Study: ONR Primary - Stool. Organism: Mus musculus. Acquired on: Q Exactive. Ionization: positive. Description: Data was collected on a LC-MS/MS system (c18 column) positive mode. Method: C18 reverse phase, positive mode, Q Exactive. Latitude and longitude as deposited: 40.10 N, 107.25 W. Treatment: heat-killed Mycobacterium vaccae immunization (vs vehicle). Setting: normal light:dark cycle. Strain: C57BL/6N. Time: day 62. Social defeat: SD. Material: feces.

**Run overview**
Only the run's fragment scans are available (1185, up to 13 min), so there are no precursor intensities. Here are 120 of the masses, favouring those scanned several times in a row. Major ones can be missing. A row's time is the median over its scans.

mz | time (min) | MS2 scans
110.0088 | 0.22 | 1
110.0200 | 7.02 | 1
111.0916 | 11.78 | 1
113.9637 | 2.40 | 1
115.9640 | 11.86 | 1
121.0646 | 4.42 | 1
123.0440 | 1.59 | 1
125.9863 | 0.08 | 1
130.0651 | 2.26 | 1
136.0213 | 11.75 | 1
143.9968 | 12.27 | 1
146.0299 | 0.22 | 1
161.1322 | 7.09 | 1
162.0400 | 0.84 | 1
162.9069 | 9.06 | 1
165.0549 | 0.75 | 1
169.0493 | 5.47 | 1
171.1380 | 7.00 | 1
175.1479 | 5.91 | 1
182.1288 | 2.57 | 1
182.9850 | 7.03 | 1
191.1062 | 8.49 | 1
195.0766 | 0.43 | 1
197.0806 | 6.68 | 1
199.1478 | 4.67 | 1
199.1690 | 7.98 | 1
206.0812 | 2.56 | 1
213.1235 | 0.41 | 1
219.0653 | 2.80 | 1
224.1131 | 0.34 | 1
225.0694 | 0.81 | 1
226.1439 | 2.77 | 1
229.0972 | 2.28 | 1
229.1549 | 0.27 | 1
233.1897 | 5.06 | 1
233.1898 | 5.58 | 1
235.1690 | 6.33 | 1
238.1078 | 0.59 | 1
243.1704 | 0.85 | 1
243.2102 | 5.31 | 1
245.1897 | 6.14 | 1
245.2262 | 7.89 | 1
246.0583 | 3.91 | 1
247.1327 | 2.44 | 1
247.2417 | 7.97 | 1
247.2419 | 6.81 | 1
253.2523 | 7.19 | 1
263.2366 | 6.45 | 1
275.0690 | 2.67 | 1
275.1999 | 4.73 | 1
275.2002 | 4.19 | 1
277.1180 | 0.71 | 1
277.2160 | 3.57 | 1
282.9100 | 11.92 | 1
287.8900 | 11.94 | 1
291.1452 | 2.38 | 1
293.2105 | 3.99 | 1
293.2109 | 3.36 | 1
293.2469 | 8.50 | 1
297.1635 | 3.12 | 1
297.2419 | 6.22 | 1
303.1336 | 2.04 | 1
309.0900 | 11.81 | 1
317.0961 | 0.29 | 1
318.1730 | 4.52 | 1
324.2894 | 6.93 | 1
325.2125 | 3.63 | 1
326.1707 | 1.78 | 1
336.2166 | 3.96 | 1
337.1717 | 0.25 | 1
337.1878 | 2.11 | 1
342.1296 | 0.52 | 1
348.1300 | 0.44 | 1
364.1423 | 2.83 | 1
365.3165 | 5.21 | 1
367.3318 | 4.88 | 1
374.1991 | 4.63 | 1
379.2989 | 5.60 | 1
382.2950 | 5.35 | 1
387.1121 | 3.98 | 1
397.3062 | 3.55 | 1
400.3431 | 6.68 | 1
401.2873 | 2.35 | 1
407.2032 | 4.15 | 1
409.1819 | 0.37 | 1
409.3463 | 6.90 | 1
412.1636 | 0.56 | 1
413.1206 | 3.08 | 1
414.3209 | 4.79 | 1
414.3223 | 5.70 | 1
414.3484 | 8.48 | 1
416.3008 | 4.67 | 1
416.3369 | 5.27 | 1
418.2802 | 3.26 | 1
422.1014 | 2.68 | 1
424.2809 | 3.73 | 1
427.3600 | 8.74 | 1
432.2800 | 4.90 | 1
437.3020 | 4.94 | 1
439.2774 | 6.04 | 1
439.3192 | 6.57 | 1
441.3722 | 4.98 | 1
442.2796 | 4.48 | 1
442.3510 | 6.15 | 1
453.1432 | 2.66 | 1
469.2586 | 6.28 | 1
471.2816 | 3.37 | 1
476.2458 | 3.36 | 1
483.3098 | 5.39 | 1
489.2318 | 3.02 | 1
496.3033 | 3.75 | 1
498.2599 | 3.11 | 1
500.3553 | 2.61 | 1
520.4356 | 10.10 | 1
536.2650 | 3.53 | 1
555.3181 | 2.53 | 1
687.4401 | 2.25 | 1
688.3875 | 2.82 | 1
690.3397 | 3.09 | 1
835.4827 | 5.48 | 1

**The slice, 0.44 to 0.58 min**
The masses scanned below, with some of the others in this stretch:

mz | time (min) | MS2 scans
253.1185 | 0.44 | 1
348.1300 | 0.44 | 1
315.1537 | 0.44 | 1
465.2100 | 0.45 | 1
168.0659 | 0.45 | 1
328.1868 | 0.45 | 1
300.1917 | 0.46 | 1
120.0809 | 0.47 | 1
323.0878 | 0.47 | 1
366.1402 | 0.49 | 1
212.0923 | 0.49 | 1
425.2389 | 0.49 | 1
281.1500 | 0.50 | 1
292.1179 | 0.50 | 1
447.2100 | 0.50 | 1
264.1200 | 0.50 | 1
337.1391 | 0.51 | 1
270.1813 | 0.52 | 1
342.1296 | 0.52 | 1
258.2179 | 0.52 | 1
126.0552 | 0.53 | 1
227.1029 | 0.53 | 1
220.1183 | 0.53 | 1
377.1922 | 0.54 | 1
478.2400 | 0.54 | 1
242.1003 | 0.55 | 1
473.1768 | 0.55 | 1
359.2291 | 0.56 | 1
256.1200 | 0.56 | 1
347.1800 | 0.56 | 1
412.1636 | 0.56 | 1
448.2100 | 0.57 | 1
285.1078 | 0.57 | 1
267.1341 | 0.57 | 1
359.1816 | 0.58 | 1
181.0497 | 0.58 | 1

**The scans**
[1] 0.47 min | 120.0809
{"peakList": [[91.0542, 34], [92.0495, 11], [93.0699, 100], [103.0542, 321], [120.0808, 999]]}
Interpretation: The ion is C8H10N+. (p = 1.00).
Peak formulas, by exact mass:
- 91.0542 C7H7+ loss of CH3N
- 93.0699 C7H9+ loss of HCN
- 103.0542 C8H7+ loss of NH3
- 120.0808 precursor

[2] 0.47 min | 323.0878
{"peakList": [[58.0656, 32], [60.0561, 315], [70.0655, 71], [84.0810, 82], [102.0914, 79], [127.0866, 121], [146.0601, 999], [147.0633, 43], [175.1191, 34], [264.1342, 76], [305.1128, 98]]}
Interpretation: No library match. Formula: undetermined. Small ions: 127.0866 C6H11N2O+, 102.0914 C5H12NO+, 84.0810 C5H10N+, 70.0655 C4H8N+.

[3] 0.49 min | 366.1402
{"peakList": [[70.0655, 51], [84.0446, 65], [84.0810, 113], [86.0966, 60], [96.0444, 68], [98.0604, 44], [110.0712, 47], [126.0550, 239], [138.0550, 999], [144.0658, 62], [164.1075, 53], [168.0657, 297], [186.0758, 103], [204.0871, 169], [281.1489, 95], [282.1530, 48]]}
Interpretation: [M+H-H2O]+ of C14H25NO11: Gal.beta.1-4GlcNAc, CC(=O)NC1C(O)OC(CO)C(OC2OC(CO)C(O)C(O)C2O)C1O, or an isomer much like it. (p = 0.93). Class: Organooxygen compounds.
Peak formulas, by exact mass:
- 70.0655 C4H8N+
- 84.0446 C4H6NO+
- 84.0810 C5H10N+
- 86.0966 C5H12N+
- 96.0444 C5H6NO+
- 98.0604 C5H8NO+
- 126.0550 C6H8NO2+
- 138.0550 C7H8NO2+
- 144.0658 C6H10NO3+
- 164.1075 C10H14NO+
- 168.0657 C8H10NO3+
- 186.0758 C8H12NO4+
- 204.0871 C8H14NO5+
Chance of each structure for C14H25NO11 [M+H-H2O]+:
- Gal.beta.1-4GlcNAc, CC(=O)NC1C(O)OC(CO)C(OC2OC(CO)C(O)C(O)C2O)C1O: 32%
- Glycan Lacto-N-biose, CC(=O)NC1C(O)OC(CO)C(O)C1OC1OC(CO)C(O)C(O)C1O: 6%
- something else: 62%

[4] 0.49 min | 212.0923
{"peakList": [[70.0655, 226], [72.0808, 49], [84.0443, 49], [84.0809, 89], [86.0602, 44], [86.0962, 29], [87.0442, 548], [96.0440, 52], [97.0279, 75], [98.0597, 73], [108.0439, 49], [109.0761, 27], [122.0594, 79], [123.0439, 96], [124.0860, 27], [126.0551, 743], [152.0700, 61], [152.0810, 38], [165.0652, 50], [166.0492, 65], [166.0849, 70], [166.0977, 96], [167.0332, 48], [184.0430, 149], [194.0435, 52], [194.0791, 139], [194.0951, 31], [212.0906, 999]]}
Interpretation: C10H14NO4+; most likely C10H13NO4 as [M+H]+. No structure assigned. (p = 0.83).
Peak formulas, by exact mass:
- 70.0655 C4H8N+
- 72.0808 C4H10N+
- 84.0443 C4H6NO+
- 84.0809 C5H10N+
- 86.0602 C4H8NO+
- 87.0442 C4H7O2+
- 96.0440 C5H6NO+
- 97.0279 C5H5O2+
- 98.0597 C5H8NO+
- 108.0439 C6H6NO+
- 122.0594 C7H8NO+ loss of C3H6O3
- 123.0439 C7H7O2+ loss of C3H7NO2
- 126.0551 C6H8NO2+ loss of C4H6O2
- 152.0700 C8H10NO2+ loss of C2H4O2
- 166.0492 C8H8NO3+ loss of C2H6O
- 167.0332 C8H7O4+ loss of C2H7N
- 212.0906 precursor

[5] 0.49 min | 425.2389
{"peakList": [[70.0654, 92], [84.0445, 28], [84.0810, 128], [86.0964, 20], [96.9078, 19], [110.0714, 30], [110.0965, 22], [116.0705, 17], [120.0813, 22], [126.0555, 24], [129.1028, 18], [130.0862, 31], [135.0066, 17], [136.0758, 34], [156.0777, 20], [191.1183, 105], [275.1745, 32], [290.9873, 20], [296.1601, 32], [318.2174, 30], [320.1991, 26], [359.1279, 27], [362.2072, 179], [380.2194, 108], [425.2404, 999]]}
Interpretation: C20H33N4O6+; most likely C20H32N4O6 as [M+H]+. No structure assigned. (p = 0.70). Class: Carboxylic acids and derivatives.
Peak formulas, by exact mass:
- 70.0654 C4H8N+
- 84.0445 C4H6NO+
- 84.0810 C5H10N+
- 86.0964 C5H12N+
- 110.0714 C5H8N3+
- 110.0965 C7H12N+
- 116.0705 C5H10NO2+
- 120.0813 C8H10N+
- 126.0555 C6H8NO2+
- 129.1028 C6H13N2O+
- 130.0862 C6H12NO2+
- 136.0758 C8H10NO+
- 156.0777 C6H10N3O2+
- 191.1183 C11H15N2O+
- 275.1745 C16H23N2O2+
- 296.1601 C14H22N3O4+
- 318.2174 C18H28N3O2+
- 362.2072 C19H28N3O4+ loss of CH5NO2
- 380.2194 C19H30N3O5+ loss of CH3NO
- 425.2404 precursor

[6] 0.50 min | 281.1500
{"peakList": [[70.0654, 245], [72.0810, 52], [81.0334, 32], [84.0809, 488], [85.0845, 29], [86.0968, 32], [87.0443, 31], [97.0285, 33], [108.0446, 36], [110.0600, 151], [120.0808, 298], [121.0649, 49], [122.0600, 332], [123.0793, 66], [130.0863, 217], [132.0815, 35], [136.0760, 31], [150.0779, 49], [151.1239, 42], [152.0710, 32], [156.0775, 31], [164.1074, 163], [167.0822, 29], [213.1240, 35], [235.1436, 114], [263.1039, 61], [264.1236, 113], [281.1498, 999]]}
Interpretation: Ion formula probably C14H21N2O4+. A better scan would help confirm this. (p = 0.89).
Peak formulas, by exact mass:
- 70.0654 C4H8N+
- 72.0810 C4H10N+
- 81.0334 C5H5O+
- 84.0809 C5H10N+
- 86.0968 C5H12N+
- 87.0443 C4H7O2+
- 97.0285 C5H5O2+
- 108.0446 C6H6NO+
- 110.0600 C6H8NO+
- 120.0808 C8H10N+
- 121.0649 C8H9O+
- 122.0600 C7H8NO+
- 130.0863 C6H12NO2+
- 132.0815 C9H10N+
- 136.0760 C8H10NO+
- 151.1239 C9H15N2+
- 152.0710 C8H10NO2+
- 164.1074 C10H14NO+
- 167.0822 C8H11N2O2+
- 213.1240 C10H17N2O3+ loss of C4H4O
- 235.1436 C13H19N2O2+ loss of CH2O2
- 264.1236 C14H18NO4+ loss of NH3
- 281.1498 precursor

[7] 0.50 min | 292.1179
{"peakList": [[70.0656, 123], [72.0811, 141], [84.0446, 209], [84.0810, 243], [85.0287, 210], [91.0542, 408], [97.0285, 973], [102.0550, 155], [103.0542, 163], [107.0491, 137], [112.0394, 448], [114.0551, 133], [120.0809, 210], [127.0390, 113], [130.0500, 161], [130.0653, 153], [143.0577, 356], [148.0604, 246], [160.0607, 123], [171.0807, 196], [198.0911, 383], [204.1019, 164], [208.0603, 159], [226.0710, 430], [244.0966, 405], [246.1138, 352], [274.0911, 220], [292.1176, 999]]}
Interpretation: Ion formula probably C15H18NO5+. Possibly formed in the source. (p = 0.78).
Peak formulas, by exact mass:
- 70.0656 C4H8N+
- 72.0811 C4H10N+
- 84.0446 C4H6NO+
- 84.0810 C5H10N+
- 85.0287 C4H5O2+
- 91.0542 C7H7+
- 97.0285 C5H5O2+
- 102.0550 C4H8NO2+
- 103.0542 C8H7+
- 107.0491 C7H7O+
- 112.0394 C5H6NO2+
- 114.0551 C5H8NO2+
- 120.0809 C8H10N+
- 127.0390 C6H7O3+
- 130.0500 C5H8NO3+
- 130.0653 C9H8N+
- 148.0604 C5H10NO4+
- 160.0607 C6H10NO4+
- 171.0807 C12H11O+
- 198.0911 C13H12NO+ loss of C2H6O4
- 204.1019 C12H14NO2+ loss of C3H4O3
- 208.0603 C10H10NO4+ loss of C5H8O
- 226.0710 C10H12NO5+ loss of C5H6
- 244.0966 C14H14NO3+ loss of CH4O2
- 292.1176 precursor

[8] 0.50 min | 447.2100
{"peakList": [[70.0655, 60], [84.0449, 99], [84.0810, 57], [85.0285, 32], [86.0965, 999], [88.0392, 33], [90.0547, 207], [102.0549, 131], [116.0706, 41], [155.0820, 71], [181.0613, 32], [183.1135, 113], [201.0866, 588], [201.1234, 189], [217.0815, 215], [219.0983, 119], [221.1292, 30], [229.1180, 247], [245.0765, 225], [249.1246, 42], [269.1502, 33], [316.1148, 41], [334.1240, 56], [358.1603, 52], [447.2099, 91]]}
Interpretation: C18H31N4O9+; most likely C18H30N4O9 as [M+H]+. No structure assigned. (p = 1.00). Class: Polypeptides.
Peak formulas, by exact mass:
- 70.0655 C4H8N+
- 84.0449 C4H6NO+
- 84.0810 C5H10N+
- 86.0965 C5H12N+
- 90.0547 C3H8NO2+
- 102.0549 C4H8NO2+
- 116.0706 C5H10NO2+
- 155.0820 C7H11N2O2+
- 183.1135 C9H15N2O2+
- 201.0866 C8H13N2O4+
- 201.1234 C9H17N2O3+
- 217.0815 C8H13N2O5+
- 219.0983 C8H15N2O5+
- 229.1180 C10H17N2O4+
- 245.0765 C9H13N2O6+
- 316.1148 C12H18N3O7+
- 334.1240 C12H20N3O8+
- 358.1603 C15H24N3O7+ loss of C3H7NO2
- 447.2099 precursor
Chance of each structure for C18H30N4O9 [M+H]+:
- CCC(C)C(N)C(=O)NC(CC(=O)O)C(=O)NC(CCC(=O)O)C(=O)NC(C)C(=O)O (in silico): 15%
- something else: 85%

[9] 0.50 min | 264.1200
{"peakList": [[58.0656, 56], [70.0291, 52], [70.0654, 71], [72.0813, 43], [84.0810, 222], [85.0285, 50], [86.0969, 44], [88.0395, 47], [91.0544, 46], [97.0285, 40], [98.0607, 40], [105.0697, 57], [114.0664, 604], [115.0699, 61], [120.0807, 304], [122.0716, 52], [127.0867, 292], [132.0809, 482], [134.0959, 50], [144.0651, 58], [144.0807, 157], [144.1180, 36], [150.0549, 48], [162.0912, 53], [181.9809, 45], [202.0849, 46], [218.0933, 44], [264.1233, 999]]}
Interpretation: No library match. Formula: undetermined. Small ions: 144.0651 C6H10NO3+, 134.0959 C9H12N+, 127.0867 C6H11N2O+, 120.0807 C8H10N+, 114.0664 C4H8N3O+, 105.0697 C8H9+, 98.0607 C5H8NO+, 97.0285 C5H5O2+, 91.0544 C7H7+, 88.0395 C3H6NO2+, 86.0969 C5H12N+, 85.0285 C4H5O2+, 84.0810 C5H10N+, 72.0813 C4H10N+, 70.0654 C4H8N+, 70.0291 C3H4NO+, 58.0656 C3H8N+. Often a marker: 120.0807 (phenylalanine immonium), 84.0810 (lysine or pipecolate immonium); isomers are possible.

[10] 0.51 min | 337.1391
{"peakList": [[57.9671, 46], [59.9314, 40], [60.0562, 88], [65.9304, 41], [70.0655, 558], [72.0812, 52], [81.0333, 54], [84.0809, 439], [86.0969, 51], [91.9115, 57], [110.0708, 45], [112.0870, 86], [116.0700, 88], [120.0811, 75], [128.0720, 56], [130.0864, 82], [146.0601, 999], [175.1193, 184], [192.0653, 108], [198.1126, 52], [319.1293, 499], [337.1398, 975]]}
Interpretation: Ion formula probably C16H21N2O6+. This ion alone may not settle the call. (p = 0.61).
Peak formulas, by exact mass:
- 70.0655 C4H8N+
- 72.0812 C4H10N+
- 81.0333 C5H5O+
- 84.0809 C5H10N+
- 86.0969 C5H12N+
- 116.0700 C5H10NO2+
- 120.0811 C8H10N+
- 130.0864 C6H12NO2+
- 146.0601 C9H8NO+
- 192.0653 C10H10NO3+
- 198.1126 C10H16NO3+
- 319.1293 C16H19N2O5+ loss of H2O
- 337.1398 precursor

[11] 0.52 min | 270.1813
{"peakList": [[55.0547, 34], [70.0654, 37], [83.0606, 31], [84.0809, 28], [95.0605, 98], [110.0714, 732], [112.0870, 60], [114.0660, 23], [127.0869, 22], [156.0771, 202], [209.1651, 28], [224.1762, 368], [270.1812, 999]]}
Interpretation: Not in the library, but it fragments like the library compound (CCCCCC(CC)NC(Cc1cnc[nH]1)C(=O)O) offset by +1.9793 = +O -CH2. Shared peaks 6, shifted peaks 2. Likely C13H23N3O3, observed as [M+H]+. Treat the relationship as a lead only.
Peak formulas, by exact mass:
- 83.0606 C4H7N2+
- 95.0605 C5H7N2+
- 110.0714 C5H8N3+
- 112.0870 C5H10N3+
- 114.0660 C4H8N3O+
- 156.0771 C6H10N3O2+
- 224.1762 C12H22N3O+ loss of CH2O2
- 270.1812 precursor

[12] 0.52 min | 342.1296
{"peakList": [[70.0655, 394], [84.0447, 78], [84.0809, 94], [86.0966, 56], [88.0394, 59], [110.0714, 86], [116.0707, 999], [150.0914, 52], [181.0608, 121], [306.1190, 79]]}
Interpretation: C14H20N3O7+; most likely C14H19N3O7 as [M+H]+. No structure assigned. (p = 0.89).
Peak formulas, by exact mass:
- 70.0655 C4H8N+
- 84.0447 C4H6NO+
- 84.0809 C5H10N+
- 86.0966 C5H12N+
- 88.0394 C3H6NO2+
- 110.0714 C5H8N3+
- 116.0707 C5H10NO2+
- 150.0914 C9H12NO+
- 181.0608 C8H9N2O3+
Chance of each structure:
- O=C(O)CC(NC(=O)C1CCC(=O)N1)C(=O)N1CCCC1C(=O)O as [M+H]+ (in silico): 21%
- Glu-Asp-Pro, NC(CCC(=O)O)C(=O)NC(CC(=O)O)C(=O)N1CCCC1C(=O)O as [M+H-H2O]+: 3%
- something else: 76%

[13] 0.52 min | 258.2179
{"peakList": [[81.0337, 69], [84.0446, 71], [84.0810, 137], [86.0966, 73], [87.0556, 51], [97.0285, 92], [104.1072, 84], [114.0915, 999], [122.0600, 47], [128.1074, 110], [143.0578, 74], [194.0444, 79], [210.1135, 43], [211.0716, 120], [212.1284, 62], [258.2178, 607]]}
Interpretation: C13H28N3O2+; most likely C13H27N3O2 as [M+H]+. No structure assigned. A better scan would help confirm this. (p = 0.75).
Peak formulas, by exact mass:
- 81.0337 C5H5O+
- 84.0446 C4H6NO+
- 84.0810 C5H10N+
- 86.0966 C5H12N+
- 87.0556 C3H7N2O+
- 97.0285 C5H5O2+
- 104.1072 C5H14NO+
- 114.0915 C6H12NO+
- 122.0600 C7H8NO+
- 128.1074 C7H14NO+
- 258.2178 precursor
Chance of each structure for C13H27N3O2 [M+H]+:
- CCCC(=O)NCCCCNCCCNC(C)=O (in silico): 10%
- CCCC(=O)NCCCNCCCCNC(C)=O (in silico): 5%
- something else: 85%

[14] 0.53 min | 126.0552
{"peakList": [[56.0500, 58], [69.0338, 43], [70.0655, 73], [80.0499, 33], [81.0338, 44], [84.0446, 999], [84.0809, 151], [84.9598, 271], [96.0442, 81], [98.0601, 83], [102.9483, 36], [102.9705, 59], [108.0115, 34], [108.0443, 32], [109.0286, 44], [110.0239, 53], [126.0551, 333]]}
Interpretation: The ion is C6H8NO2+. (p = 1.00).
Peak formulas, by exact mass:
- 56.0500 C3H6N+ loss of C3H2O2
- 69.0338 C4H5O+ loss of C2H3NO
- 70.0655 C4H8N+ loss of C2O2
- 81.0338 C5H5O+ loss of CH3NO
- 84.0446 C4H6NO+ loss of C2H2O
- 96.0442 C5H6NO+ loss of CH2O
- 98.0601 C5H8NO+ loss of CO
- 109.0286 C6H5O2+ loss of NH3
- 110.0239 C5H4NO2+ loss of CH4
- 126.0551 precursor

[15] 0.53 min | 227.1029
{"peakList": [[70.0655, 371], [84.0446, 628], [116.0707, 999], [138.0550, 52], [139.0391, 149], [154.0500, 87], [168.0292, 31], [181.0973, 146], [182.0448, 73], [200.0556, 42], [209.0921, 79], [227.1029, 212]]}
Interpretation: C10H14N2O4, seen as [M+H]+. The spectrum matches PyroGlu-Pro, O=C1CCC(C(=O)N2CCCC2C(=O)O)N1 (MSI level 2).
Peak formulas, by exact mass:
- 70.0655 C4H8N+ pyrrolinium (proline/pyrrolidine immonium)
- 84.0446 C4H6NO+ from *C1CCC(=O)N1
- 116.0707 C5H10NO2+
- 138.0550 C7H8NO2+ loss of C3H7NO2
- 139.0391 C7H7O3+ loss of C3H8N2O
- 154.0500 C7H8NO3+ loss of C3H7NO
- 181.0973 C9H13N2O2+ loss of CH2O2
- 182.0448 C8H8NO4+ loss of C2H7N
- 209.0921 C10H13N2O3+ loss of H2O
- 227.1029 precursor

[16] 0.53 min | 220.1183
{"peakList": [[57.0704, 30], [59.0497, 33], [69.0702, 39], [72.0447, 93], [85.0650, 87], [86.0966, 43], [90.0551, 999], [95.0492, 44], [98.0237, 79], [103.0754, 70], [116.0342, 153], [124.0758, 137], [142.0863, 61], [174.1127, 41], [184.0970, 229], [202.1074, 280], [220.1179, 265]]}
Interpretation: Level 2: pantothenic acid | C9H17NO5 | [M+H]+ | C(=O)(O)CCN=C(O)C(O)C(C)(C)CO. (Organic oxygen compounds > Organooxygen compounds).
Peak formulas, by exact mass:
- 57.0704 C4H9+
- 59.0497 C3H7O+
- 69.0702 C5H9+
- 72.0447 C3H6NO+
- 85.0650 C5H9O+
- 86.0966 C5H12N+
- 90.0551 C3H8NO2+
- 95.0492 C6H7O+
- 98.0237 C4H4NO2+
- 103.0754 C5H11O2+ from *C(O)C(C)(C)CO
- 116.0342 C4H6NO3+ from *C(O)=NCCC(=O)O
- 124.0758 C7H10NO+
- 142.0863 C7H12NO2+ loss of C2H6O3
- 174.1127 C8H16NO3+ loss of CH2O2
- 184.0970 C9H14NO3+ loss of 2 H2O
- 202.1074 C9H16NO4+ loss of H2O
- 220.1179 precursor

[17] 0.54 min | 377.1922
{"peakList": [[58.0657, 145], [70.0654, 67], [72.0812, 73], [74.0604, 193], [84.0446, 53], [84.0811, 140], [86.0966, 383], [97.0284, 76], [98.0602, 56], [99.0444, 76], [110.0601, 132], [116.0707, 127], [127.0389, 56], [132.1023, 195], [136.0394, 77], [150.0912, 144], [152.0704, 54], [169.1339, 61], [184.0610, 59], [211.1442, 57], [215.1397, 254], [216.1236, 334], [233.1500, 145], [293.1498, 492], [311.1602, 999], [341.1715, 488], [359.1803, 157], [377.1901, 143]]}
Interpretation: Ion formula probably C16H29N2O8+. (p = 0.72).
Peak formulas, by exact mass:
- 58.0657 C3H8N+
- 70.0654 C4H8N+
- 72.0812 C4H10N+
- 74.0604 C3H8NO+
- 84.0446 C4H6NO+
- 84.0811 C5H10N+
- 86.0966 C5H12N+
- 97.0284 C5H5O2+
- 98.0602 C5H8NO+
- 99.0444 C5H7O2+
- 110.0601 C6H8NO+
- 116.0707 C5H10NO2+
- 127.0389 C6H7O3+
- 132.1023 C6H14NO2+
- 136.0394 C7H6NO2+
- 150.0912 C9H12NO+
- 152.0704 C8H10NO2+
- 169.1339 C9H17N2O+
- 184.0610 C8H10NO4+
- 211.1442 C11H19N2O2+
- 215.1397 C10H19N2O3+
- 216.1236 C10H18NO4+
- 233.1500 C10H21N2O4+
- 293.1498 C15H21N2O4+
- 311.1602 C15H23N2O5+
- 341.1715 C16H25N2O6+ loss of 2 H2O
- 359.1803 C16H27N2O7+ loss of H2O
- 377.1901 precursor

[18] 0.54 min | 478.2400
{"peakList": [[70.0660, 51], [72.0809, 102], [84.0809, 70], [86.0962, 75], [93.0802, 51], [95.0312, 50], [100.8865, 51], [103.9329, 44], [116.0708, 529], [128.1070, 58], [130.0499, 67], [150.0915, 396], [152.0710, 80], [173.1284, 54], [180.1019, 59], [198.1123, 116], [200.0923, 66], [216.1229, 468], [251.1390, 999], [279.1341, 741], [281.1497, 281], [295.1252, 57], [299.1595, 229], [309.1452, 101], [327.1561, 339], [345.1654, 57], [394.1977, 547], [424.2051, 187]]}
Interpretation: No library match. Formula: undetermined. Small ions: 173.1284 C8H17N2O2+, 152.0710 C8H10NO2+, 150.0915 C9H12NO+, 130.0499 C5H8NO3+, 128.1070 C7H14NO+, 116.0708 C5H10NO2+, 86.0962 C5H12N+, 84.0809 C5H10N+, 72.0809 C4H10N+.

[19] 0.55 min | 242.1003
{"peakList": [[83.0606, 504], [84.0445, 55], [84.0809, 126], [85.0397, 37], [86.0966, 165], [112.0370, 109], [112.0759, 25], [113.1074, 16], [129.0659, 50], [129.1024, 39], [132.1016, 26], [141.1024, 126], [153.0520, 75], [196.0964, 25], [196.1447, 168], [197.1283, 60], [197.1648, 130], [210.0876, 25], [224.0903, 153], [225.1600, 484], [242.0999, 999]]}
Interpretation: Comes out with scan 16, and together they fit one molecule, C9H17NO5, as [M+H]+ there and [M+Na]+ here. The ion is then C9H17NNaO5+.

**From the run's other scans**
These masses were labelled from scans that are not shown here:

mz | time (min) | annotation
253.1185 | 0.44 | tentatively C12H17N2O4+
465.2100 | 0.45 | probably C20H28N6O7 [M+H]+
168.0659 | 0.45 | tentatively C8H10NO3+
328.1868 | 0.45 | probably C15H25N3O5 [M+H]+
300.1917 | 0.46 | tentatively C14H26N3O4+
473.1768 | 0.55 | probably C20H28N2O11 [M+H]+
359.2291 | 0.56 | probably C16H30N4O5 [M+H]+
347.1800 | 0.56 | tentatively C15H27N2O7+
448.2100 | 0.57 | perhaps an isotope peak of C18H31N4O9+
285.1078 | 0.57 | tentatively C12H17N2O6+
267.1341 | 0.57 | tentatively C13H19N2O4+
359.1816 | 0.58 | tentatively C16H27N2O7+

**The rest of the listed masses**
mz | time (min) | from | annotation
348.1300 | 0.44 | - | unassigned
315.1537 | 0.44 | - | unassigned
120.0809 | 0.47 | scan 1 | C8H10N+
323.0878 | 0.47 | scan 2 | unassigned
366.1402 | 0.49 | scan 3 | Gal.beta.1-4GlcNAc or an isomer, C14H25NO11 [M+H-H2O]+
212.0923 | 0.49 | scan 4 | probably C10H13NO4 [M+H]+
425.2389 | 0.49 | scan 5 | probably C20H32N4O6 [M+H]+
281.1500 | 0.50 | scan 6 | tentatively C14H21N2O4+
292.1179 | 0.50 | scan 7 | tentatively C15H18NO5+
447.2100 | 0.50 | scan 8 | probably C18H30N4O9 [M+H]+
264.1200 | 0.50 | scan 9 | unassigned
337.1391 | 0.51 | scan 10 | tentatively C16H21N2O6+
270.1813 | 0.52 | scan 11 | probably C13H23N3O3 [M+H]+
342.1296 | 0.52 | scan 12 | probably C14H19N3O7 [M+H]+
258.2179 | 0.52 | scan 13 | probably C13H27N3O2 [M+H]+
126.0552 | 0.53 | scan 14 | C6H8NO2+
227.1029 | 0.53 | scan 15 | putatively PyroGlu-Pro, C10H14N2O4 [M+H]+
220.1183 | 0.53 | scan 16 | putatively pantothenic acid, C9H17NO5 [M+H]+
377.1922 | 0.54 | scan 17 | tentatively C16H29N2O8+
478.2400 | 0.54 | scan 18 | unassigned
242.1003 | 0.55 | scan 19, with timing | probably [M+Na]+ of the molecule that gives 220.1183 (putatively pantothenic acid)
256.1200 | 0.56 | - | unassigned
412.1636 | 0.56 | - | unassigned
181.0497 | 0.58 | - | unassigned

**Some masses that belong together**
- At 0.53 min, 2 masses probably come from one molecule, putatively pantothenic acid (C9H17NO5): 220.1183 [M+H]+ and 242.1003 [M+Na]+.